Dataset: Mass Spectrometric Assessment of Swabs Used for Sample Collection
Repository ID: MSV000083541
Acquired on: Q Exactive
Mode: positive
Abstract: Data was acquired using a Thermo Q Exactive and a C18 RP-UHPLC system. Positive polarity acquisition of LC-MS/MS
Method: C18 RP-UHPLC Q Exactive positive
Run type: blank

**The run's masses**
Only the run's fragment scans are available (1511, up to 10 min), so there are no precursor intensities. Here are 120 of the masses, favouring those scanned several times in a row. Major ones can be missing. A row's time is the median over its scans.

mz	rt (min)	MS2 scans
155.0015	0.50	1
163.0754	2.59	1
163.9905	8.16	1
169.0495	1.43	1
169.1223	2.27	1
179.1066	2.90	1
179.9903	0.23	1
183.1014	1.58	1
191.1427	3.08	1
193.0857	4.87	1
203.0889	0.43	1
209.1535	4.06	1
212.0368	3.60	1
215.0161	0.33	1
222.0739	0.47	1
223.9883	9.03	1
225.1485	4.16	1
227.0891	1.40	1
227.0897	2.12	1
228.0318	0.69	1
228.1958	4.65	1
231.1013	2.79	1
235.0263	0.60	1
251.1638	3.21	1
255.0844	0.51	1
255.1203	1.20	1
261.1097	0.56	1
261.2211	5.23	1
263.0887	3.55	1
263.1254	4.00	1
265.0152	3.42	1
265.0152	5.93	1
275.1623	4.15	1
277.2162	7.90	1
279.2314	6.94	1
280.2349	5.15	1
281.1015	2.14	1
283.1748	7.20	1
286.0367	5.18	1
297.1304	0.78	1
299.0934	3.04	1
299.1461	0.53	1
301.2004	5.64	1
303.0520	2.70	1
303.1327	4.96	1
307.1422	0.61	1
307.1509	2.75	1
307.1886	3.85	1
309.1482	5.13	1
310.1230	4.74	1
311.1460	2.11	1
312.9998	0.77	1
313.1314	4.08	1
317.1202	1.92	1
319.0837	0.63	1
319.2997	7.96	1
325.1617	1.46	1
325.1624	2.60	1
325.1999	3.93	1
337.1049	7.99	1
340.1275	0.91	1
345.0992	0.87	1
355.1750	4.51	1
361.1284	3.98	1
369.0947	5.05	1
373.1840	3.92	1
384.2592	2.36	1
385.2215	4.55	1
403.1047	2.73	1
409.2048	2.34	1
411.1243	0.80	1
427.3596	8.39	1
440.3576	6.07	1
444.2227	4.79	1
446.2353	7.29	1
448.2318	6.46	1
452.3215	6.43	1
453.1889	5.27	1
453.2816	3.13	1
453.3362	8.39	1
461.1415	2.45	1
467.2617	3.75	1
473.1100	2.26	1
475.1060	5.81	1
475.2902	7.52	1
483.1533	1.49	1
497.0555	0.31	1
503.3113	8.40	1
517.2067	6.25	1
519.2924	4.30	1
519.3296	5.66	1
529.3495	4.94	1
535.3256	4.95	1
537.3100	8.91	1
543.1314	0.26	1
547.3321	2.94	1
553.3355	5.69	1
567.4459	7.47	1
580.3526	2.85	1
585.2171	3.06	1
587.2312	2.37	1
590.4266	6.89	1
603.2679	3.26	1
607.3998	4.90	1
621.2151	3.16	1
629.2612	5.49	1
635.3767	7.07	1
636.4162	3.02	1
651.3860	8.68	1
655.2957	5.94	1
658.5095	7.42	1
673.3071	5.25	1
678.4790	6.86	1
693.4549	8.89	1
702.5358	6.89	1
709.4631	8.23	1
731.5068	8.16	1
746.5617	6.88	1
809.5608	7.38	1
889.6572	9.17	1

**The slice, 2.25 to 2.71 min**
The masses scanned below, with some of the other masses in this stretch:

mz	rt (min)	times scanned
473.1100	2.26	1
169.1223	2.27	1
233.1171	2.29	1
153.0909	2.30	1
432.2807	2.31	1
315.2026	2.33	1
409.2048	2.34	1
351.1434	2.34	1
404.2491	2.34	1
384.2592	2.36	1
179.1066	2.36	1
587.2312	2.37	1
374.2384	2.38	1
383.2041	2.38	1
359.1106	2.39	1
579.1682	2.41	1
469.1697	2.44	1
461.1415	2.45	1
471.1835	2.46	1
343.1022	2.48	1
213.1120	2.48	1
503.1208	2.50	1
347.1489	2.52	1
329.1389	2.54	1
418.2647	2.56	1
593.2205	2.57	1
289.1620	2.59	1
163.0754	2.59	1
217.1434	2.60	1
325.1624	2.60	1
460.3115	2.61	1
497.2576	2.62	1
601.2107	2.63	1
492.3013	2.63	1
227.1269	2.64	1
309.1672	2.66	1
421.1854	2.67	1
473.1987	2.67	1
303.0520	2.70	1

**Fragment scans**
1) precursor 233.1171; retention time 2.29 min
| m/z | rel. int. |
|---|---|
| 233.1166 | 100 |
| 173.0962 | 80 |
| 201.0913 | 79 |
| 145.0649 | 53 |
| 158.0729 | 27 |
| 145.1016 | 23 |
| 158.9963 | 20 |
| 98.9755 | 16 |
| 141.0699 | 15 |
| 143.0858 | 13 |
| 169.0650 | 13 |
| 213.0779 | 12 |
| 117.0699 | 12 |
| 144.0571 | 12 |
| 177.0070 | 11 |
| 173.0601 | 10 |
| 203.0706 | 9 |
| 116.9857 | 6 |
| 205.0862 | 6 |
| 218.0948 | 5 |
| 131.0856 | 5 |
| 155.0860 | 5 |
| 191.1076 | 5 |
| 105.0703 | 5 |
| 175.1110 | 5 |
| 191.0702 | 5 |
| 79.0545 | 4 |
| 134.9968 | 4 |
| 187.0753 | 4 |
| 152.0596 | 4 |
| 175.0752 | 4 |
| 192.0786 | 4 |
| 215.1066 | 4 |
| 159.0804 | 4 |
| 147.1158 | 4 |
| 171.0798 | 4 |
Ion formula C14H17O3+; adduct and structure open.
Assigned peaks: 79.0545 C6H7+ loss of C8H10O3; 105.0703 C8H9+ loss of C6H8O3; 117.0699 C9H9+ loss of C5H8O3; 131.0856 C10H11+ loss of C4H6O3; 141.0699 C11H9+ loss of C3H8O3; 143.0858 C11H11+ loss of C3H6O3; 144.0571 C10H8O+•; 145.0649 C10H9O+ loss of C4H8O2; 145.1016 C11H13+ loss of C3H4O3; 155.0860 C12H11+ loss of C2H6O3; 158.0729 C11H10O+•; 159.0804 C11H11O+ loss of C3H6O2; 169.0650 C12H9O+; 171.0798 C12H11O+ loss of C2H6O2; 173.0601 C11H9O2+ loss of C3H8O; 173.0962 C12H13O+ loss of C2H4O2; 175.0752 C11H11O2+ loss of C3H6O; 175.1110 C12H15O+ loss of C2H2O2; 187.0753 C12H11O2+ loss of C2H6O; 191.0702 C11H11O3+ loss of C3H6; 191.1076 C12H15O2+ loss of C2H2O; 201.0913 C13H13O2+ loss of CH4O; 203.0706 C12H11O3+ loss of C2H6; 205.0862 C12H13O3+ loss of C2H4; 215.1066 C14H15O2+ loss of H2O; 233.1166 C14H17O3+ precursor

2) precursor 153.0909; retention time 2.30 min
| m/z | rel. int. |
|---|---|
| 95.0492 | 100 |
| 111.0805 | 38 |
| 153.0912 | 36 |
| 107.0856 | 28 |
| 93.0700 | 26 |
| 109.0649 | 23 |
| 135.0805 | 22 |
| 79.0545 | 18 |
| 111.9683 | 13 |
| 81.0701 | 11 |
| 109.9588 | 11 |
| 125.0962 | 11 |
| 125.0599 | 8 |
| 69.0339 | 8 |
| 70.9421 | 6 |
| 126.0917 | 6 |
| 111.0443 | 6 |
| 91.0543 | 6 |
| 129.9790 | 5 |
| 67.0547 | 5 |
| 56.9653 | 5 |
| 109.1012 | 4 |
Ion formula C9H13O2+; adduct and structure open.
Assigned peaks: 67.0547 C5H7+ loss of C4H6O2; 69.0339 C4H5O+ loss of C5H8O; 79.0545 C6H7+ loss of C3H6O2; 81.0701 C6H9+ loss of C3H4O2; 91.0543 C7H7+ loss of C2H6O2; 93.0700 C7H9+ loss of C2H4O2; 95.0492 C6H7O+ loss of C3H6O; 107.0856 C8H11+ loss of CH2O2; 109.0649 C7H9O+ loss of C2H4O; 109.1012 C8H13+ loss of CO2; 111.0443 C6H7O2+ loss of C3H6; 111.0805 C7H11O+ loss of C2H2O; 125.0599 C7H9O2+ loss of C2H4; 125.0962 C8H13O+ loss of CO; 135.0805 C9H11O+ loss of H2O; 153.0912 C9H13O2+ precursor

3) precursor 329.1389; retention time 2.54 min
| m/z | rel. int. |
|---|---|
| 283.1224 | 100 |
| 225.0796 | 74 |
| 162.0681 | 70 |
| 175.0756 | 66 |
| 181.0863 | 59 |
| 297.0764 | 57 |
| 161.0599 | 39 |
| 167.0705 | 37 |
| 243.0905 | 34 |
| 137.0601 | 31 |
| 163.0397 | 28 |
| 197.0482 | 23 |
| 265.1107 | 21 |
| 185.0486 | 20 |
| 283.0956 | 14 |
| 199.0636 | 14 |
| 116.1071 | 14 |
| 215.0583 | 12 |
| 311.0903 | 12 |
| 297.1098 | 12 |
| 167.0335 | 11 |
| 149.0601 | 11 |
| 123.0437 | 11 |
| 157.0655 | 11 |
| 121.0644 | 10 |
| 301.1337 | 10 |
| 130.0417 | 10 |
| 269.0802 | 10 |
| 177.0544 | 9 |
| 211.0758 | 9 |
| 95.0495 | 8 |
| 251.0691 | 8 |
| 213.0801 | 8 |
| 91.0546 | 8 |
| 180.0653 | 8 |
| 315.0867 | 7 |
Ion formula C19H21O5+; adduct and structure open. A better scan would help confirm this.

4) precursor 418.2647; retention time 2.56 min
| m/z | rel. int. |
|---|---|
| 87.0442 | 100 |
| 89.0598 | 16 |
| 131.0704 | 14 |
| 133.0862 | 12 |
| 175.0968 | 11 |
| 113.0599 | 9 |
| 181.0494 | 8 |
[M+NH4]+ of C17H36O10; a weak lead is COC(O)COCCOCCOCCOCCOCCOCCOCCO or something close to it.
Assigned peaks: 87.0442 C4H7O2+; 89.0598 C4H9O2+; 113.0599 C6H9O2+; 131.0704 C6H11O3+; 133.0862 C6H13O3+; 175.0968 C8H15O4+; 181.0494 C9H9O4+
Candidates for C17H36O10 [M+NH4]+, with the chance of each: COC(O)COCCOCCOCCOCCOCCOCCOCCO (0.17); something else (0.83)

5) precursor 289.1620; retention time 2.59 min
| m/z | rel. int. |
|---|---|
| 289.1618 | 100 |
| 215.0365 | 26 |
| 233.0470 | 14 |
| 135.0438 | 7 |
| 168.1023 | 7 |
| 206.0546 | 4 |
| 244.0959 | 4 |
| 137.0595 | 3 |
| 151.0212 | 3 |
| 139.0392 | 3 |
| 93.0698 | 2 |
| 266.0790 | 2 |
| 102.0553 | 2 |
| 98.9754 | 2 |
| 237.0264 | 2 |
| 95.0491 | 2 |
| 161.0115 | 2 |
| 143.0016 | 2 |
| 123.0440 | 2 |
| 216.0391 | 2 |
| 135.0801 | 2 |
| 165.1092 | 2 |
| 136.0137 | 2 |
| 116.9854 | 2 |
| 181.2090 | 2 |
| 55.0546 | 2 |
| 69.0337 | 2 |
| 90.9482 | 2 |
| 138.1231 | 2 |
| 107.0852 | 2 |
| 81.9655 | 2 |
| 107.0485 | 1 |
Ion formula C12H26NaO6+; adduct and structure open. Another ion of the same compound would help confirm this.

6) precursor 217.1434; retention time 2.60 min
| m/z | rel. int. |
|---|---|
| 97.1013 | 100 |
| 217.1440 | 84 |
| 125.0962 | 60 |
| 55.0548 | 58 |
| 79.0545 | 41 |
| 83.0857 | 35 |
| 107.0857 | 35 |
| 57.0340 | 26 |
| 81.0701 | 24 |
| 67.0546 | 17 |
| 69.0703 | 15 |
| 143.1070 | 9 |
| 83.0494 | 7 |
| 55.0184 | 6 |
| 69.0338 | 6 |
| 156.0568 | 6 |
Tentatively the lipid MG 8:0;O (C11H22O5, [M+H-H2O]+).
Assigned peaks: 55.0184 C3H3O+ loss of C8H18O3; 55.0548 C4H7+ loss of C7H14O4; 57.0340 C3H5O+ loss of C8H16O3; 67.0546 C5H7+ loss of C6H14O4; 69.0338 C4H5O+ loss of C7H16O3; 69.0703 C5H9+ loss of C6H12O4; 79.0545 C6H7+; 81.0701 C6H9+ loss of C5H12O4; 83.0494 C5H7O+ loss of C6H14O3; 83.0857 C6H11+ loss of C5H10O4; 97.1013 C7H13+ loss of C4H8O4; 107.0857 C8H11+; 125.0962 C8H13O+ loss of C3H8O3; 143.1070 C8H15O2+ loss of C3H6O2; 217.1440 C11H21O4+ precursor

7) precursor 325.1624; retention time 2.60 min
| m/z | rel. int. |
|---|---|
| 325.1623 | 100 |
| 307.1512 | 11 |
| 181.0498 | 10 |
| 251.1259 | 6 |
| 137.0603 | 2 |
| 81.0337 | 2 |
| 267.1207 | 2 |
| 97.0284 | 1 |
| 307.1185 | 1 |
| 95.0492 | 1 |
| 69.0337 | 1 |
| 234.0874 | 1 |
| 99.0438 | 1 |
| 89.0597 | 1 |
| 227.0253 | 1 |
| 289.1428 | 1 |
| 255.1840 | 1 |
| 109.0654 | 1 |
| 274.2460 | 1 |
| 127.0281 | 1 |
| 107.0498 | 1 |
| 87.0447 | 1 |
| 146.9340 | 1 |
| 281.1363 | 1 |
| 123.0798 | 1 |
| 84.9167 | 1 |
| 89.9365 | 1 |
Likely formula C15H26O6 ([M+Na]+, ion C15H26NaO6+).
Assigned peaks: 69.0337 C4H5O+; 81.0337 C5H5O+; 87.0447 C4H7O2+; 89.0597 C4H9O2+; 95.0492 C6H7O+; 97.0284 C5H5O2+; 99.0438 C5H7O2+; 107.0498 C7H7O+; 109.0654 C7H9O+; 123.0798 C8H11O+; 137.0603 C8H9O2+; 251.1259 C12H20NaO4+ loss of C3H6O2; 267.1207 C12H20NaO5+ loss of C3H6O; 281.1363 C13H22NaO5+ loss of C2H4O; 307.1512 C15H24NaO5+ loss of H2O; 325.1623 C15H26NaO6+ precursor

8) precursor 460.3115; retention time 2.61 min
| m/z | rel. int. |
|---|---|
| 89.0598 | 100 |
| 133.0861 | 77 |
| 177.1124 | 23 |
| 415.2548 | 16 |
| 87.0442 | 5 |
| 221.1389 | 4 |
[M+NH4]+ of C20H42O10; best candidate, uncertain: PEG-10EO, CCOCCOCCOCCOCCOCCOCCOCCOCCOCCO. Likely class: Organooxygen compounds.
Assigned peaks: 87.0442 C4H7O2+; 89.0598 C4H9O2+; 133.0861 C6H13O3+; 177.1124 C8H17O4+; 221.1389 C10H21O5+; 415.2548 C18H39O10+ loss of C2H7N
Candidates for C20H42O10 [M+NH4]+, with the chance of each: PEG-10EO, CCOCCOCCOCCOCCOCCOCCOCCOCCOCCO (0.55); something else (0.45)

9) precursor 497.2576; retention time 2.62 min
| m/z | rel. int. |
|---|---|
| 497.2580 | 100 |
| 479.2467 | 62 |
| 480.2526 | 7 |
[M+Na]+ of C20H42O12; a weak lead is OCCOCCOCCOCCOCCOOCCOCCOCCOCCOCCO or something close to it. Likely class: Organooxygen compounds. Another ion of the same compound would help confirm this.
Assigned peaks: 479.2467 C20H40NaO11+ loss of H2O; 497.2580 C20H42NaO12+ precursor

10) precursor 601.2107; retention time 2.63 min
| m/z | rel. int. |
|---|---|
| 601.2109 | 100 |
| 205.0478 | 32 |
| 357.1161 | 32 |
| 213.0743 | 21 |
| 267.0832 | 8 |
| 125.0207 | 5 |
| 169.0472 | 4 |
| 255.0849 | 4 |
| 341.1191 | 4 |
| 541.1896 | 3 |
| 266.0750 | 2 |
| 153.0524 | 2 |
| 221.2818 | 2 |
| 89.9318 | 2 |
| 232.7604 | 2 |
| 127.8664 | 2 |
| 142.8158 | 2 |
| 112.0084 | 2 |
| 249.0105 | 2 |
Tentative composition C25H38NaO15+.
Assigned peaks: 125.0207 C4H6NaO3+; 153.0524 C6H10NaO3+; 169.0472 C6H10NaO4+; 205.0478 C9H10NaO4+; 213.0743 C8H14NaO5+; 255.0849 C10H16NaO6+; 267.0832 C11H16NaO6+; 341.1191 C14H22NaO8+; 357.1161 C14H22NaO9+; 541.1896 C23H34NaO13+ loss of C2H4O2; 601.2109 C25H38NaO15+ precursor

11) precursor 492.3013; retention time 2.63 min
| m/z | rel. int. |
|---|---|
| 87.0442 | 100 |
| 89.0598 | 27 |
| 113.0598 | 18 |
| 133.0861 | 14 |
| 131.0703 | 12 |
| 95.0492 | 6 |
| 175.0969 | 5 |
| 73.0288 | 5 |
Appears at about the same time as scan 9, and together they fit one molecule, C20H42O12, as [M+Na]+ there and [M+NH4]+ here. [M+NH4]+ of C20H42O12; a weak lead is OCCOCCOCCOCCOCCOOCCOCCOCCOCCOCCO or something close to it. Likely class: Organooxygen compounds.
Assigned peaks: 73.0288 C3H5O2+; 87.0442 C4H7O2+; 89.0598 C4H9O2+; 95.0492 C6H7O+; 113.0598 C6H9O2+; 131.0703 C6H11O3+; 133.0861 C6H13O3+; 175.0969 C8H15O4+
Candidates for C20H42O12 [M+NH4]+, with the chance of each: OCCOCCOCCOCCOCCOOCCOCCOCCOCCOCCO (0.20); something else (0.80)

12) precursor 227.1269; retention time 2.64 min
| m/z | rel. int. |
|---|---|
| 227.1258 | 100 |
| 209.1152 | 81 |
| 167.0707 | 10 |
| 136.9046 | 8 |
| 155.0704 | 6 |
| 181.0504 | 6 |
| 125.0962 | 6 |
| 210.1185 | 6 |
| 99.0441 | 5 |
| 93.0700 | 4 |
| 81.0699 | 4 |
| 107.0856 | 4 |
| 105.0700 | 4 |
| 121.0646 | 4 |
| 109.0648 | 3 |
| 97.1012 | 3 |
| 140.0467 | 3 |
Fragments with one fitting formula: 155.0704 C8H11O3+, 125.0962 C8H13O+, 99.0441 C5H7O2+, 93.0700 C7H9+.

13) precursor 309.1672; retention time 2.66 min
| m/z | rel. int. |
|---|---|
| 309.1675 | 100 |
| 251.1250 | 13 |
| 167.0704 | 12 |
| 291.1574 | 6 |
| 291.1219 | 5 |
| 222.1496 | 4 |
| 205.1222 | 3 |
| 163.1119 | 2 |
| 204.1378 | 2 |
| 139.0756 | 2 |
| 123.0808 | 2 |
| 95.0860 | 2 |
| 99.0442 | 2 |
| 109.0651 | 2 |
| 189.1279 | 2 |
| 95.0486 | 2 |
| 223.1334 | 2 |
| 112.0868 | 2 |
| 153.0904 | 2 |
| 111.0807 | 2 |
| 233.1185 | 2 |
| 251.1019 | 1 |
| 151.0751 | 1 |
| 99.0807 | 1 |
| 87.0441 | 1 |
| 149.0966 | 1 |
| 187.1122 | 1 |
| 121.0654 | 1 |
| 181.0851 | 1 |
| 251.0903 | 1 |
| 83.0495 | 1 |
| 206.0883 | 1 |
Tentative composition C15H26NaO5+.
Assigned peaks: 83.0495 C5H7O+; 87.0441 C4H7O2+; 95.0486 C6H7O+; 95.0860 C7H11+; 99.0442 C5H7O2+; 99.0807 C6H11O+; 109.0651 C7H9O+; 111.0807 C7H11O+ loss of C8H15NaO4; 121.0654 C8H9O+; 123.0808 C8H11O+ loss of C7H15NaO4; 139.0756 C8H11O2+ loss of C7H15NaO3; 149.0966 C10H13O+; 151.0751 C9H11O2+; 153.0904 C9H13O2+ loss of C6H13NaO3; 163.1119 C11H15O+; 167.0704 C9H11O3+; 181.0851 C10H13O3+; 187.1122 C13H15O+; 189.1279 C13H17O+; 205.1222 C13H17O2+; 223.1334 C13H19O3+; 251.0903 C11H16NaO5+ loss of C4H10; 251.1250 C12H20NaO4+ loss of C3H6O; 291.1574 C15H24NaO4+ loss of H2O; 309.1675 C15H26NaO5+ precursor

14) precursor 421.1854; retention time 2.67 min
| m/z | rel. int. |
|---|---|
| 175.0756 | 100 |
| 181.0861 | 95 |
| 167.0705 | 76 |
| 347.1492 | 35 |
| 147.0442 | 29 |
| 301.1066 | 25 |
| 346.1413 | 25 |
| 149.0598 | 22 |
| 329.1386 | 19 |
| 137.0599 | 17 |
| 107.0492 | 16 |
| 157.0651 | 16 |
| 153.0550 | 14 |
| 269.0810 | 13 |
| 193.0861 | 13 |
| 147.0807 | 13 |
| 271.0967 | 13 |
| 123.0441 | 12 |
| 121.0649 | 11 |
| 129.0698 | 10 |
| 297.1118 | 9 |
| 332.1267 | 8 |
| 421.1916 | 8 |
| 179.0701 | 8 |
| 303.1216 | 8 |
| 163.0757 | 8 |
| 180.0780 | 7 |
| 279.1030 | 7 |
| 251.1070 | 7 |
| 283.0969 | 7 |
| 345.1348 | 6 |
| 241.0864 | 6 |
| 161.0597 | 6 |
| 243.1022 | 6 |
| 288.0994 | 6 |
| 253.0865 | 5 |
Likely formula C22H28O8 ([M+H]+, ion C22H29O8+).
Assigned peaks: 107.0492 C7H7O+; 121.0649 C8H9O+; 123.0441 C7H7O2+; 129.0698 C10H9+; 137.0599 C8H9O2+; 147.0442 C9H7O2+; 147.0807 C10H11O+; 149.0598 C9H9O2+; 153.0550 C8H9O3+; 157.0651 C11H9O+; 161.0597 C10H9O2+; 163.0757 C10H11O2+; 167.0705 C9H11O3+; 175.0756 C11H11O2+; 179.0701 C10H11O3+; 181.0861 C10H13O3+; 193.0861 C11H13O3+; 241.0864 C15H13O3+ loss of C7H16O5; 243.1022 C15H15O3+ loss of C7H14O5; 271.0967 C16H15O4+ loss of C6H14O4; 301.1066 C17H17O5+ loss of C5H12O3; 303.1216 C17H19O5+ loss of C5H10O3; 329.1386 C19H21O5+ loss of C3H8O3; 345.1348 C19H21O6+ loss of C3H8O2; 346.1413 C19H22O6+•; 347.1492 C19H23O6+ loss of C3H6O2

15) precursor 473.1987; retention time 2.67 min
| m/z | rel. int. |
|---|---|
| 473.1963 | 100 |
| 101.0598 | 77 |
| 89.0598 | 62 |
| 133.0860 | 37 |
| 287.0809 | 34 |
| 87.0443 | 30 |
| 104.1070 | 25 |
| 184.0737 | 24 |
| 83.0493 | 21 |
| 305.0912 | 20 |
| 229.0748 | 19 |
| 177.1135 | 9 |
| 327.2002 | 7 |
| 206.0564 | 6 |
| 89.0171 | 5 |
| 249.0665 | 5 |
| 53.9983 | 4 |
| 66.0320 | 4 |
Fragments with one fitting formula: 133.0860 C6H13O3+, 104.1070 C5H14NO+, 101.0598 C5H9O2+, 89.0598 C4H9O2+, 87.0443 C4H7O2+, 83.0493 C5H7O+.

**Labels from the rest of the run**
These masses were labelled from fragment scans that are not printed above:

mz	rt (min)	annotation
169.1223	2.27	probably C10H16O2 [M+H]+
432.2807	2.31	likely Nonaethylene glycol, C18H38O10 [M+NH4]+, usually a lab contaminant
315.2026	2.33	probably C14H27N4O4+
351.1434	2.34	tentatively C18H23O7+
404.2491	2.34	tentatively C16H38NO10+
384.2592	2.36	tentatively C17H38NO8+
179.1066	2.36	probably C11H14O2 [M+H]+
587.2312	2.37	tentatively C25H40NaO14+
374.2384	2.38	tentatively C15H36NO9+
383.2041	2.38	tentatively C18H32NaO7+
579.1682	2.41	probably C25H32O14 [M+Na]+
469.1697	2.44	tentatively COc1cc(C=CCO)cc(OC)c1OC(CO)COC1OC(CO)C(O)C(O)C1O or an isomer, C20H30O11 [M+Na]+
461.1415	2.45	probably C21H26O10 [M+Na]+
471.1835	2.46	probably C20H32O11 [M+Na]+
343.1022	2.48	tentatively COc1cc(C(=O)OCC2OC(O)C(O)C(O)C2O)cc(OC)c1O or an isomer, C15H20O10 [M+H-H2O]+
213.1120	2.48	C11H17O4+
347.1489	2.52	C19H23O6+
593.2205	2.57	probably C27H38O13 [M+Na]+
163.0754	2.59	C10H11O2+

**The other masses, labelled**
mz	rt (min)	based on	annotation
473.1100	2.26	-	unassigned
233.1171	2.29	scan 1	C14H17O3+
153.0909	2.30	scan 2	C9H13O2+
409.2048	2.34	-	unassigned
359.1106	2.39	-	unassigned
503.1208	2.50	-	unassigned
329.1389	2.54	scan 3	probably C19H21O5+
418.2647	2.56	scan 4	tentatively COC(O)COCCOCCOCCOCCOCCOCCOCCO or an isomer, C17H36O10 [M+NH4]+, usually a lab contaminant
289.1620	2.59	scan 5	probably C12H26NaO6+
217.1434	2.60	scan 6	tentatively MG 8:0;O, C11H22O5 [M+H-H2O]+
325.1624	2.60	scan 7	probably C15H26O6 [M+Na]+
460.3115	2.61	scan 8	tentatively PEG-10EO, C20H42O10 [M+NH4]+, usually a lab contaminant
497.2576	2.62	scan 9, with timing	probably [M+Na]+ of the molecule that gives 492.3013 (tentatively OCCOCCOCCOCCOCCOOCCOCCOCCOCCOCCO or an isomer), usually a lab contaminant
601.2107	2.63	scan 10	tentatively C25H38NaO15+
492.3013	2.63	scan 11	tentatively OCCOCCOCCOCCOCCOOCCOCCOCCOCCOCCO or an isomer, C20H42O12 [M+NH4]+, usually a lab contaminant
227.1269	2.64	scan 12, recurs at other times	unassigned (perhaps background, or a peak's tail)
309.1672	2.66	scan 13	tentatively C15H26NaO5+
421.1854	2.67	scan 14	probably C22H28O8 [M+H]+
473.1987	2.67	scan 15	unassigned
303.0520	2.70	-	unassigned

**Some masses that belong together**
- At 2.63 min, 2 masses probably come from one molecule, tentatively OCCOCCOCCOCCOCCOOCCOCCOCCOCCOCCO or an isomer (C20H42O12), usually a lab contaminant: 492.3013 [M+NH4]+ and 497.2576 [M+Na]+.